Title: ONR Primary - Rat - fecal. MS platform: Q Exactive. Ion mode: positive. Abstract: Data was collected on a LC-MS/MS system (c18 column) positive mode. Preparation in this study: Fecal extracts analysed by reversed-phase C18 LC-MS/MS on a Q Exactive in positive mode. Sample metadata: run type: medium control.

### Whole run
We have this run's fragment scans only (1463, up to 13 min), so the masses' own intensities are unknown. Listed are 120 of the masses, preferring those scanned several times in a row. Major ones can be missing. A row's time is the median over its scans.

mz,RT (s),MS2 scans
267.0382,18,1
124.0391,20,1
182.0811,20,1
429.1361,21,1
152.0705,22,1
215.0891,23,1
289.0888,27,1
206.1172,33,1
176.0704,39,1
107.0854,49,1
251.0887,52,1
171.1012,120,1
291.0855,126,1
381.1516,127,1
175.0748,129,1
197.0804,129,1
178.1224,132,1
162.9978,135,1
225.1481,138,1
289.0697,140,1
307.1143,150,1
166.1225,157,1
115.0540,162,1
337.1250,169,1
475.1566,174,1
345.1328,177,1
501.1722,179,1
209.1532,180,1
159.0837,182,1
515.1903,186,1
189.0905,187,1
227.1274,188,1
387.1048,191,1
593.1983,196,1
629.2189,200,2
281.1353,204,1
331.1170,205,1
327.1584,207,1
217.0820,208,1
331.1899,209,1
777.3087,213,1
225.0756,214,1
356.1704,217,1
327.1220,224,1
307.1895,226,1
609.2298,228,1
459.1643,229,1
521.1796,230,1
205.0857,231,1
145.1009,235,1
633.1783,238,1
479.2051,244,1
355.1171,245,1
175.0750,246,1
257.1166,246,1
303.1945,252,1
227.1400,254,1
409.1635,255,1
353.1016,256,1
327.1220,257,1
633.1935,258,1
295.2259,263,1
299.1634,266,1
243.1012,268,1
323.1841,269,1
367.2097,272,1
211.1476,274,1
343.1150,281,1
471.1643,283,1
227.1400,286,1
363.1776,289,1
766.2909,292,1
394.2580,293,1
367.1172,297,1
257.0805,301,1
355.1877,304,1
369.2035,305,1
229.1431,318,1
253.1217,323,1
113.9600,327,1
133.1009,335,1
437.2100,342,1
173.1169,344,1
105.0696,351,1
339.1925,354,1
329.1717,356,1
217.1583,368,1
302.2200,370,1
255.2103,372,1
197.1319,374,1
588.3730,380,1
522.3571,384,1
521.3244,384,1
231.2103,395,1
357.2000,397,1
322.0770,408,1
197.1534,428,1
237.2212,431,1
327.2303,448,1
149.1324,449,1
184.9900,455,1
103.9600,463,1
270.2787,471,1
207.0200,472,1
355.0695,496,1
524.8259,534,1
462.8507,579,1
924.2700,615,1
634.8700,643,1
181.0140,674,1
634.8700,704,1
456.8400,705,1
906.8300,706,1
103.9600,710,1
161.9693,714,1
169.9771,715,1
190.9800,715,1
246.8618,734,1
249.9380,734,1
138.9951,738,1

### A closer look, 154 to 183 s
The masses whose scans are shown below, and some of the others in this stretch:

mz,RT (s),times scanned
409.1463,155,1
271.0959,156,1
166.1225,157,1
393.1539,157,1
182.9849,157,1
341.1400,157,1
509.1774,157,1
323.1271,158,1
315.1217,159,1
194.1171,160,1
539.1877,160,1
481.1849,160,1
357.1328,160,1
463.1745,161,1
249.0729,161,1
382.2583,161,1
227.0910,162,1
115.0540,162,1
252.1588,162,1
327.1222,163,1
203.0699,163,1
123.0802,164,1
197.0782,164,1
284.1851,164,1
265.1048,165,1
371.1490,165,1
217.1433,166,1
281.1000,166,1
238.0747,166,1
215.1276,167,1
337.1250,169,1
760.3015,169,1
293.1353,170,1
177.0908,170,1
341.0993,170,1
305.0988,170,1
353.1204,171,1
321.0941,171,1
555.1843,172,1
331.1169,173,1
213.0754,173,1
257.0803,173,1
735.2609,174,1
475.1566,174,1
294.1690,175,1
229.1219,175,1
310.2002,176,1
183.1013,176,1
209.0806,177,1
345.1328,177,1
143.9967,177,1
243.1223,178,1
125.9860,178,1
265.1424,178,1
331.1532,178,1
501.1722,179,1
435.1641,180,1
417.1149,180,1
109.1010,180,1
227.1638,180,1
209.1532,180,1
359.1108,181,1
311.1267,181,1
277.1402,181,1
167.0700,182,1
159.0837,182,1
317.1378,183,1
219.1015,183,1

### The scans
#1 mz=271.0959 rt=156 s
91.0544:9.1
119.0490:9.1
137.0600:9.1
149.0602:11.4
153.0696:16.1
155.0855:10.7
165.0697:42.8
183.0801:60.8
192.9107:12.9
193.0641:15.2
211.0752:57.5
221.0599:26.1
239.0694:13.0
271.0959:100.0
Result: [M+H]+ of C16H14O4; a weak lead is COc1cc(C=Cc2ccc(O)c(C=O)c2)ccc1O or something close to it. Confidence 0.50.
Structure candidates for C16H14O4 [M+H]+, most likely first: 0.17 COc1cc(C=Cc2ccc(O)c(C=O)c2)ccc1O; 0.03 COc1cc(C=Cc2ccc(O)cc2)cc(C=O)c1O (in silico); 0.80 not listed
Annotated peaks: 91.0544 C7H7+; 119.0490 C8H7O+; 137.0600 C8H9O2+; 149.0602 C9H9O2+; 153.0696 C12H9+; 155.0855 C12H11+; 165.0697 C13H9+; 183.0801 C13H11O+ loss of C3H4O3; 193.0641 C14H9O+ loss of C2H6O3; 211.0752 C14H11O2+ loss of C2H4O2; 221.0599 C15H9O2+; 239.0694 C15H11O3+ loss of CH4O; 271.0959 C16H15O4+ precursor

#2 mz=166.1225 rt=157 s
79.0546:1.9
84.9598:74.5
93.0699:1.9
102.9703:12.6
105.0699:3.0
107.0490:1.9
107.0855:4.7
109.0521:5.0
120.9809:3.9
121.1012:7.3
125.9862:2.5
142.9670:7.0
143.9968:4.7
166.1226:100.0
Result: Tentative composition C10H16NO+.

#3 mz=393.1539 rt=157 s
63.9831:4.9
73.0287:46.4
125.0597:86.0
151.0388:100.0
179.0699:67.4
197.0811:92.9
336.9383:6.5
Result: Ion formula C20H25O8+; adduct and structure open. Confidence 1.00.
Annotated peaks: 73.0287 C3H5O2+; 125.0597 C7H9O2+; 151.0388 C8H7O3+; 179.0699 C10H11O3+; 197.0811 C10H13O4+

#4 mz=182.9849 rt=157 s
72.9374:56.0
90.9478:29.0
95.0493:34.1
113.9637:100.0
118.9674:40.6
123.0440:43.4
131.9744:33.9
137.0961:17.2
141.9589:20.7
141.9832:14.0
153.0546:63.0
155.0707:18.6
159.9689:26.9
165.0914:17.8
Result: Probably not a sample metabolite as such: iron adduct ion, FeC5H7N2O2+. A better scan would help confirm this. Confidence 0.92.

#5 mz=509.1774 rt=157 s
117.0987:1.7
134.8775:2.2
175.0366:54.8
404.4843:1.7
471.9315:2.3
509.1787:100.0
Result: Tentative formulas, best first: C26H30NaO9+ 0.37. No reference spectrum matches.

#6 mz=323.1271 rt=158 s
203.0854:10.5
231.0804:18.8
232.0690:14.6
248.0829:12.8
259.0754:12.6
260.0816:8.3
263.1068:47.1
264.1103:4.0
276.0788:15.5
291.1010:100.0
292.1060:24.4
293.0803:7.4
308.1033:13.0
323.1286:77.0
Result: Ion formula C20H19O4+; adduct and structure open. Confidence 1.00.
Annotated peaks: 203.0854 C16H11+; 231.0804 C17H11O+ loss of C3H8O3; 248.0829 C17H12O2+•; 259.0754 C18H11O2+; 263.1068 C18H15O2+ loss of C2H4O2; 276.0788 C18H12O3+•; 291.1010 C19H15O3+ loss of CH4O; 293.0803 C18H13O4+ loss of C2H6; 308.1033 C19H16O4+•; 323.1286 C20H19O4+ precursor

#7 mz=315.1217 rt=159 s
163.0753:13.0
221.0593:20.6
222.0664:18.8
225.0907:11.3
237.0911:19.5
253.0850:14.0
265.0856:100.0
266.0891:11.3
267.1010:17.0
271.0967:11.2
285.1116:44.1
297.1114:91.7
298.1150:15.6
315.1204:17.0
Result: Ion formula C18H19O5+; adduct and structure open. Confidence 1.00.
Annotated peaks: 163.0753 C10H11O2+; 221.0593 C15H9O2+; 225.0907 C15H13O2+ loss of C3H6O3; 237.0911 C16H13O2+ loss of C2H6O3; 253.0850 C16H13O3+ loss of C2H6O2; 265.0856 C17H13O3+; 267.1010 C17H15O3+ loss of CH4O2; 271.0967 C16H15O4+ loss of C2H4O; 285.1116 C17H17O4+ loss of CH2O; 297.1114 C18H17O4+ loss of H2O; 315.1204 C18H19O5+ precursor

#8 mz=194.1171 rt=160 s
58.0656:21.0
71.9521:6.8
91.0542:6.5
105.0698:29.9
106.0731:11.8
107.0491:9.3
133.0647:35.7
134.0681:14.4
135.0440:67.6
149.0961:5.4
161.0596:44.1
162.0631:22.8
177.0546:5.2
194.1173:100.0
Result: Ion formula C11H16NO2+; adduct and structure open. Confidence 0.94.
Annotated peaks: 58.0656 C3H8N+; 91.0542 C7H7+; 105.0698 C8H9+ loss of C3H7NO2; 107.0491 C7H7O+ loss of C4H9NO; 133.0647 C9H9O+ loss of C2H7NO; 135.0440 C8H7O2+ loss of C3H9N; 149.0961 C10H13O+ loss of CH3NO; 194.1173 C11H16NO2+ precursor

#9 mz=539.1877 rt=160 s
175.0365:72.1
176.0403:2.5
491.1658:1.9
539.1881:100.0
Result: Tentative composition C27H32NaO10+. Confidence 0.67.
Structure candidates for C27H32O10 [M+Na]+, most likely first: 0.29 COc1cc(C(O)C(CO)Oc2ccc(C(O)C(CO)c3ccc(O)c(OC)c3)cc2OC)ccc1O; 0.71 not listed
Annotated peaks: 175.0365 C8H8NaO3+; 539.1881 C27H32NaO10+ precursor

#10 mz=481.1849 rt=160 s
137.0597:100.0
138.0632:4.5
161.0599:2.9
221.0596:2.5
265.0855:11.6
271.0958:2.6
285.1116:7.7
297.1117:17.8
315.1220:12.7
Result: Tentative composition C27H29O8+. Confidence 0.86.
Annotated peaks: 137.0597 C8H9O2+; 265.0855 C17H13O3+; 285.1116 C17H17O4+; 297.1117 C18H17O4+; 315.1220 C18H19O5+

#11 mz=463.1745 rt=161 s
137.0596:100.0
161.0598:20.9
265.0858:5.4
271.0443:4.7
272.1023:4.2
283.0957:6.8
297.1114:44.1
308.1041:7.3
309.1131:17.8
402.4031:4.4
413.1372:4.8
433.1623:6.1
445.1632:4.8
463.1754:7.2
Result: Tentative composition C27H27O7+. This ion alone may not settle the call. Confidence 0.83.
Annotated peaks: 137.0596 C8H9O2+; 161.0598 C10H9O2+; 265.0858 C17H13O3+; 283.0957 C17H15O4+; 297.1114 C18H17O4+; 413.1372 C26H21O5+; 445.1632 C27H25O6+ loss of H2O; 463.1754 C27H27O7+ precursor

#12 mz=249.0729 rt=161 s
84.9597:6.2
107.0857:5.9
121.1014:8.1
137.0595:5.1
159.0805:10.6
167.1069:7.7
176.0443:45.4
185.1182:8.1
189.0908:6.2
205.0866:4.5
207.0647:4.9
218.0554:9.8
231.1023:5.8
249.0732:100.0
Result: Tentative composition C11H14NaO5+. Confidence 0.79.
Annotated peaks: 107.0857 C8H11+; 121.1014 C9H13+; 137.0595 C8H9O2+; 176.0443 C8H9NaO3+•; 207.0647 C11H11O4+; 218.0554 C10H11NaO4+•; 249.0732 C11H14NaO5+ precursor

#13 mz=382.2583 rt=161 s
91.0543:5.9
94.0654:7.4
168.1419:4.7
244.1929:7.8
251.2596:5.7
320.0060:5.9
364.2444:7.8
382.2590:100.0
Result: Ion formula C21H36NO5+; adduct and structure open. A better scan would help confirm this.

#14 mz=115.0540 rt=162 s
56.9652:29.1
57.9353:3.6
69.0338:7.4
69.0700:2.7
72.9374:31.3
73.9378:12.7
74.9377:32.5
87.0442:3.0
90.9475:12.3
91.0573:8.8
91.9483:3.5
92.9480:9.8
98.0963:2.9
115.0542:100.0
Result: Ion formula C9H7+; adduct and structure open. This ion alone may not settle the call.

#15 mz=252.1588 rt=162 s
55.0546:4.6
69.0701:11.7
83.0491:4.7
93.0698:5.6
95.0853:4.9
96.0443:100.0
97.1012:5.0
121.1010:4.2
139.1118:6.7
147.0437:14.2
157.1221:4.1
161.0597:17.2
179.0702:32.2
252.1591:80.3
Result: Likely formula C14H21NO3 ([M+H]+, ion C14H22NO3+). Confidence 0.85.
Annotated peaks: 55.0546 C4H7+; 69.0701 C5H9+; 83.0491 C5H7O+; 93.0698 C7H9+; 95.0853 C7H11+; 96.0443 C5H6NO+; 97.1012 C7H13+; 121.1010 C9H13+; 139.1118 C9H15O+; 157.1221 C9H17O2+ loss of C5H5NO; 179.0702 C10H11O3+ loss of C4H11N; 252.1591 C14H22NO3+ precursor

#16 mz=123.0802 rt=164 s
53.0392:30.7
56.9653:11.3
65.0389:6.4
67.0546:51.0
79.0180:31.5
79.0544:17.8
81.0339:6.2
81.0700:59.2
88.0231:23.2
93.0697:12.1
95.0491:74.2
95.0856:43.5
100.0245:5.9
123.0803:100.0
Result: Ion formula C8H11O+; adduct and structure open. Confidence 1.00.
Annotated peaks: 53.0392 C4H5+ loss of C4H6O; 65.0389 C5H5+ loss of C3H6O; 67.0546 C5H7+ loss of C3H4O; 79.0180 C5H3O+ loss of C3H8; 79.0544 C6H7+ loss of C2H4O; 81.0339 C5H5O+ loss of C3H6; 81.0700 C6H9+ loss of C2H2O; 93.0697 C7H9+ loss of CH2O; 95.0491 C6H7O+ loss of C2H4; 95.0856 C7H11+ loss of CO; 123.0803 C8H11O+ precursor

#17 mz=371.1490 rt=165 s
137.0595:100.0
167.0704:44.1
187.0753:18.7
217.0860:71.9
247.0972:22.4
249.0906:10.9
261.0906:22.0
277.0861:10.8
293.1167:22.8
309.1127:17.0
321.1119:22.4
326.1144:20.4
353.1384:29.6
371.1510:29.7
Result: [M+H-H2O]+ of C21H24O7; probably Medioresil, COc1cc(C2OCC3C(c4cc(OC)c(O)c(OC)c4)OCC23)ccc1O or a near isomer. Confidence 0.80.
Structure candidates for C21H24O7 [M+H-H2O]+, most likely first: 0.32 Medioresil, COc1cc(C2OCC3C(c4cc(OC)c(O)c(OC)c4)OCC23)ccc1O; 0.68 not listed
Annotated peaks: 137.0595 C8H9O2+; 167.0704 C9H11O3+; 187.0753 C12H11O2+; 217.0860 C13H13O3+; 247.0972 C14H15O4+; 249.0906 C17H13O2+; 261.0906 C18H13O2+; 277.0861 C18H13O3+; 293.1167 C19H17O3+ loss of C2H6O3; 309.1127 C19H17O4+ loss of C2H6O2; 321.1119 C20H17O4+; 326.1144 C19H18O5+•; 353.1384 C21H21O5+ loss of H2O; 371.1510 C21H23O6+ precursor

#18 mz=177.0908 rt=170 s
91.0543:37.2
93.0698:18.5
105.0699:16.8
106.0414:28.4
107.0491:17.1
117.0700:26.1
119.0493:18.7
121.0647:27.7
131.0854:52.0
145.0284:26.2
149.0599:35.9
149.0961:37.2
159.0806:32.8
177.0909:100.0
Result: Ion formula C11H13O2+; adduct and structure open. Confidence 1.00.
Annotated peaks: 91.0543 C7H7+ loss of C4H6O2; 93.0698 C7H9+ loss of C4H4O2; 105.0699 C8H9+ loss of C3H4O2; 106.0414 C7H6O+•; 107.0491 C7H7O+ loss of C4H6O; 117.0700 C9H9+ loss of C2H4O2; 119.0493 C8H7O+ loss of C3H6O; 121.0647 C8H9O+ loss of C3H4O; 131.0854 C10H11+ loss of CH2O2; 149.0599 C9H9O2+ loss of C2H4; 149.0961 C10H13O+ loss of CO; 159.0806 C11H11O+ loss of H2O; 177.0909 C11H13O2+ precursor

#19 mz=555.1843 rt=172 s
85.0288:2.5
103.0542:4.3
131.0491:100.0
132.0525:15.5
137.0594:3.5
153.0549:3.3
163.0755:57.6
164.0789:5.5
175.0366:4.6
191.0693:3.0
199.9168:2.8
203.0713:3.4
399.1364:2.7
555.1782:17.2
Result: Tentative formulas, best first: C28H28N4NaO7+ 0.09. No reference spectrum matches.

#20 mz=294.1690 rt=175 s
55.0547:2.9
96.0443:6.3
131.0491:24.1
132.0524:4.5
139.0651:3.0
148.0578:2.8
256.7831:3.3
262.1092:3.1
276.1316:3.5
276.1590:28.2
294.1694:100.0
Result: Tentative composition C16H24NO4+. Confidence 0.90.
Annotated peaks: 55.0547 C4H7+; 96.0443 C5H6NO+; 131.0491 C9H7O+; 276.1590 C16H22NO3+ loss of H2O; 294.1694 C16H24NO4+ precursor

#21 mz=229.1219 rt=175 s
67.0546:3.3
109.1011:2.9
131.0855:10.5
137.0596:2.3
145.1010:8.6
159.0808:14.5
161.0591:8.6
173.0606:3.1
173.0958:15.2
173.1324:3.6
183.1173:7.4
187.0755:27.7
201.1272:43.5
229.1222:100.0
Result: Ion formula C15H17O2+; adduct and structure open. Confidence 1.00.
Annotated peaks: 67.0546 C5H7+; 109.1011 C8H13+; 131.0855 C10H11+ loss of C5H6O2; 137.0596 C8H9O2+ loss of C7H8; 145.1010 C11H13+ loss of C4H4O2; 159.0808 C11H11O+ loss of C4H6O; 161.0591 C10H9O2+ loss of C5H8; 173.0606 C11H9O2+ loss of C4H8; 173.0958 C12H13O+ loss of C3H4O; 173.1324 C13H17+ loss of C2O2; 183.1173 C14H15+ loss of CH2O2; 187.0755 C12H11O2+ loss of C3H6; 201.1272 C14H17O+ loss of CO; 229.1222 C15H17O2+ precursor

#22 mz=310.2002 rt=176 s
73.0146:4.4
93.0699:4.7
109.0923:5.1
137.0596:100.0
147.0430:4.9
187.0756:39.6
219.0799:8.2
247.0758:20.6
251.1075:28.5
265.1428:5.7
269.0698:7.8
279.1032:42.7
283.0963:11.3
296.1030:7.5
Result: Tentative composition C17H28NO4+. Some main peaks are unassigned, so the spectrum may be mixed.

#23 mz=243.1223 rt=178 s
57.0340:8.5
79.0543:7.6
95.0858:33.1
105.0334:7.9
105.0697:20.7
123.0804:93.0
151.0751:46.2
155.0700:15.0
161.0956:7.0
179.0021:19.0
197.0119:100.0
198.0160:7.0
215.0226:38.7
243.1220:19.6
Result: Ion formula C12H19O5+; adduct and structure open. A better scan would help confirm this. Confidence 0.91.
Annotated peaks: 57.0340 C3H5O+; 79.0543 C6H7+; 95.0858 C7H11+; 105.0334 C7H5O+; 105.0697 C8H9+; 123.0804 C8H11O+; 151.0751 C9H11O2+ loss of C3H8O3; 155.0700 C8H11O3+ loss of C4H8O2; 161.0956 C11H13O+; 243.1220 C12H19O5+ precursor

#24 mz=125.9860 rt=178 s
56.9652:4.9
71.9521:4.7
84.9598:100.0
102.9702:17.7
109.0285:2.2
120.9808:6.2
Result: Probably not a sample metabolite as such: calcium adduct ion, CaC3H4NO2+. Confidence 0.65.

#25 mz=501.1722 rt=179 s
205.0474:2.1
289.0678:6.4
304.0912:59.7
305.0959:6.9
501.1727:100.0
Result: Tentative composition C24H30NaO10+. Confidence 0.53.
Annotated peaks: 289.0678 C13H14NaO6+; 304.0912 C14H17NaO6+•; 501.1727 C24H30NaO10+ precursor

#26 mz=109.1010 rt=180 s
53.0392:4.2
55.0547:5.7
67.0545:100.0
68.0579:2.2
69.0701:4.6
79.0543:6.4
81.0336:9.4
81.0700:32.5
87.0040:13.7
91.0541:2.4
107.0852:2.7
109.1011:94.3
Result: Ion formula C8H13+; adduct and structure open. Confidence 1.00.
Annotated peaks: 53.0392 C4H5+ loss of C4H8; 55.0547 C4H7+ loss of C4H6; 67.0545 C5H7+ loss of C3H6; 69.0701 C5H9+ loss of C3H4; 79.0543 C6H7+ loss of C2H6; 81.0700 C6H9+ loss of C2H4; 109.1011 C8H13+ precursor

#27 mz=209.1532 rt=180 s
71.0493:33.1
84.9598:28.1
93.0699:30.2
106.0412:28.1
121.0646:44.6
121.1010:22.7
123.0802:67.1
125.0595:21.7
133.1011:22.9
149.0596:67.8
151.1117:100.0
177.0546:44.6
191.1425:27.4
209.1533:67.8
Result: Ion formula C13H21O2+; adduct and structure open. Confidence 1.00.
Annotated peaks: 71.0493 C4H7O+; 93.0699 C7H9+; 106.0412 C7H6O+•; 121.0646 C8H9O+ loss of C5H12O; 121.1010 C9H13+ loss of C4H8O2; 123.0802 C8H11O+ loss of C5H10O; 125.0595 C7H9O2+ loss of C6H12; 133.1011 C10H13+ loss of C3H8O2; 151.1117 C10H15O+ loss of C3H6O; 191.1425 C13H19O+ loss of H2O; 209.1533 C13H21O2+ precursor

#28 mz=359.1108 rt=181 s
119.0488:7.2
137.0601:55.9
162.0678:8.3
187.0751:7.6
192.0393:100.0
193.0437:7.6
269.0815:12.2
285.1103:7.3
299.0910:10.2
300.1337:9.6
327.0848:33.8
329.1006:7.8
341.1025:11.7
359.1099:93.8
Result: Neutral losses: CH4O to 327.0848, C2H4O2 to 299.0910. Fragments with one fitting formula: 137.0601 C8H9O2+. Formula: undetermined. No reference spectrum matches.

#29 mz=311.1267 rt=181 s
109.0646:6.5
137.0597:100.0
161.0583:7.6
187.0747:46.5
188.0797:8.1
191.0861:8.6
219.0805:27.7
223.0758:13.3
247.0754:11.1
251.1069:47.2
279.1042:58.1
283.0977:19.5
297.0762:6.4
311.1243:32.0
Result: Ion formula C19H19O4+; adduct and structure open. Confidence 0.99.
Structure candidates for C19H20O5 [M+H-H2O]+, most likely first: 0.08 COc1cc(C2COc3c(OC)cc(C=CCO)cc32)ccc1O; 0.03 COc1cc(C2Oc3ccc(C=CCO)cc3C2OC)ccc1O; 0.89 not listed
Annotated peaks: 109.0646 C7H9O+; 137.0597 C8H9O2+; 187.0747 C12H11O2+; 191.0861 C15H11+; 219.0805 C16H11O+ loss of C3H8O3; 223.0758 C15H11O2+ loss of C4H8O2; 247.0754 C17H11O2+; 251.1069 C17H15O2+ loss of C2H4O2; 311.1243 C19H19O4+ precursor

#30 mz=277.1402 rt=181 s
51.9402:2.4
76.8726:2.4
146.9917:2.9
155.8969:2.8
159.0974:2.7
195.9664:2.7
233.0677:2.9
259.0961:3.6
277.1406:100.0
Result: Tentative composition C14H22NaO4+. This ion alone may not settle the call.

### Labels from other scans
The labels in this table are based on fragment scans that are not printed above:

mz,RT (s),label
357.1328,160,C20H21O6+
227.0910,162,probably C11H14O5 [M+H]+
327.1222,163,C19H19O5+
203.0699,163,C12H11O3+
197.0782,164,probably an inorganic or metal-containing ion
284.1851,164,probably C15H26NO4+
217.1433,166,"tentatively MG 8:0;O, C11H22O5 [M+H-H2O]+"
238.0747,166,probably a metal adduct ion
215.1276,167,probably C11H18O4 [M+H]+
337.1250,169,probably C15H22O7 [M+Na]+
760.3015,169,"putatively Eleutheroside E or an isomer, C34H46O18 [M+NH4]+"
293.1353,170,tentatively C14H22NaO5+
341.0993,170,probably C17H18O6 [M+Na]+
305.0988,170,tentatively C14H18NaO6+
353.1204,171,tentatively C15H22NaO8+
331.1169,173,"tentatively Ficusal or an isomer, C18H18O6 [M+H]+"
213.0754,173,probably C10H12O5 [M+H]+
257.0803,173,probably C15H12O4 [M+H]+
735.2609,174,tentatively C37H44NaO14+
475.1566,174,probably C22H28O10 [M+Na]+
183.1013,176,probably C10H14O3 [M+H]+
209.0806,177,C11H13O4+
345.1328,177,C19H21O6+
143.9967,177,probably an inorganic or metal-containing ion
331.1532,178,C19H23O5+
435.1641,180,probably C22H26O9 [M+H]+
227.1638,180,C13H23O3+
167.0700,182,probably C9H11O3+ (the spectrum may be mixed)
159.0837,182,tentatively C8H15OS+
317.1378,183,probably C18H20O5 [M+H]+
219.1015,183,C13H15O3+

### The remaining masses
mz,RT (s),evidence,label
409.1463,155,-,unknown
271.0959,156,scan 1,"tentatively COc1cc(C=Cc2ccc(O)c(C=O)c2)ccc1O or an isomer, C16H14O4 [M+H]+"
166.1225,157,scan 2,tentatively C10H16NO+
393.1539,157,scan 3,C20H25O8+
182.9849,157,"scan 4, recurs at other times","probably an iron adduct ion (perhaps background, or a peak's tail)"
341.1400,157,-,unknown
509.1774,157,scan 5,unknown
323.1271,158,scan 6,C20H19O4+
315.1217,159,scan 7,C18H19O5+
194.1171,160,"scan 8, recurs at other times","C11H16NO2+ (perhaps background, or a peak's tail)"
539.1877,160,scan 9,tentatively C27H32NaO10+
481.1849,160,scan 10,tentatively C27H29O8+
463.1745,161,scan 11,tentatively C27H27O7+
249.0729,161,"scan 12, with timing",probably [M+Na]+ of the molecule that gives 227.0910 (C11H14O5)
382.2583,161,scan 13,probably C21H36NO5+
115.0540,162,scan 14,probably C9H7+
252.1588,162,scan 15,probably C14H21NO3 [M+H]+
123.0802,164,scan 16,C8H11O+
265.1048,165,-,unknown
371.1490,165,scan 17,"likely Medioresil or an isomer, C21H24O7 [M+H-H2O]+"
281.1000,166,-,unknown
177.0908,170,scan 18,C11H13O2+
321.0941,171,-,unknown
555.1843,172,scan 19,unknown
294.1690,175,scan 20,tentatively C16H24NO4+
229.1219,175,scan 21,C15H17O2+
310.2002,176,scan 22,tentatively C17H28NO4+ (the spectrum may be mixed)
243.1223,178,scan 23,probably C12H19O5+
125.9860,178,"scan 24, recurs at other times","probably a calcium adduct ion (perhaps background, or a peak's tail)"
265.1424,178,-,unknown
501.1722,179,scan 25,tentatively C24H30NaO10+
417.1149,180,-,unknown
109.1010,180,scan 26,C8H13+
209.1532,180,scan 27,C13H21O2+
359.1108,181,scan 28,unknown
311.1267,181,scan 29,C19H19O4+
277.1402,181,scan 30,tentatively C14H22NaO4+

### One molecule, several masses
- At 162 s, 2 masses probably come from one molecule, C11H14O5: 227.0910 [M+H]+ and 249.0729 [M+Na]+.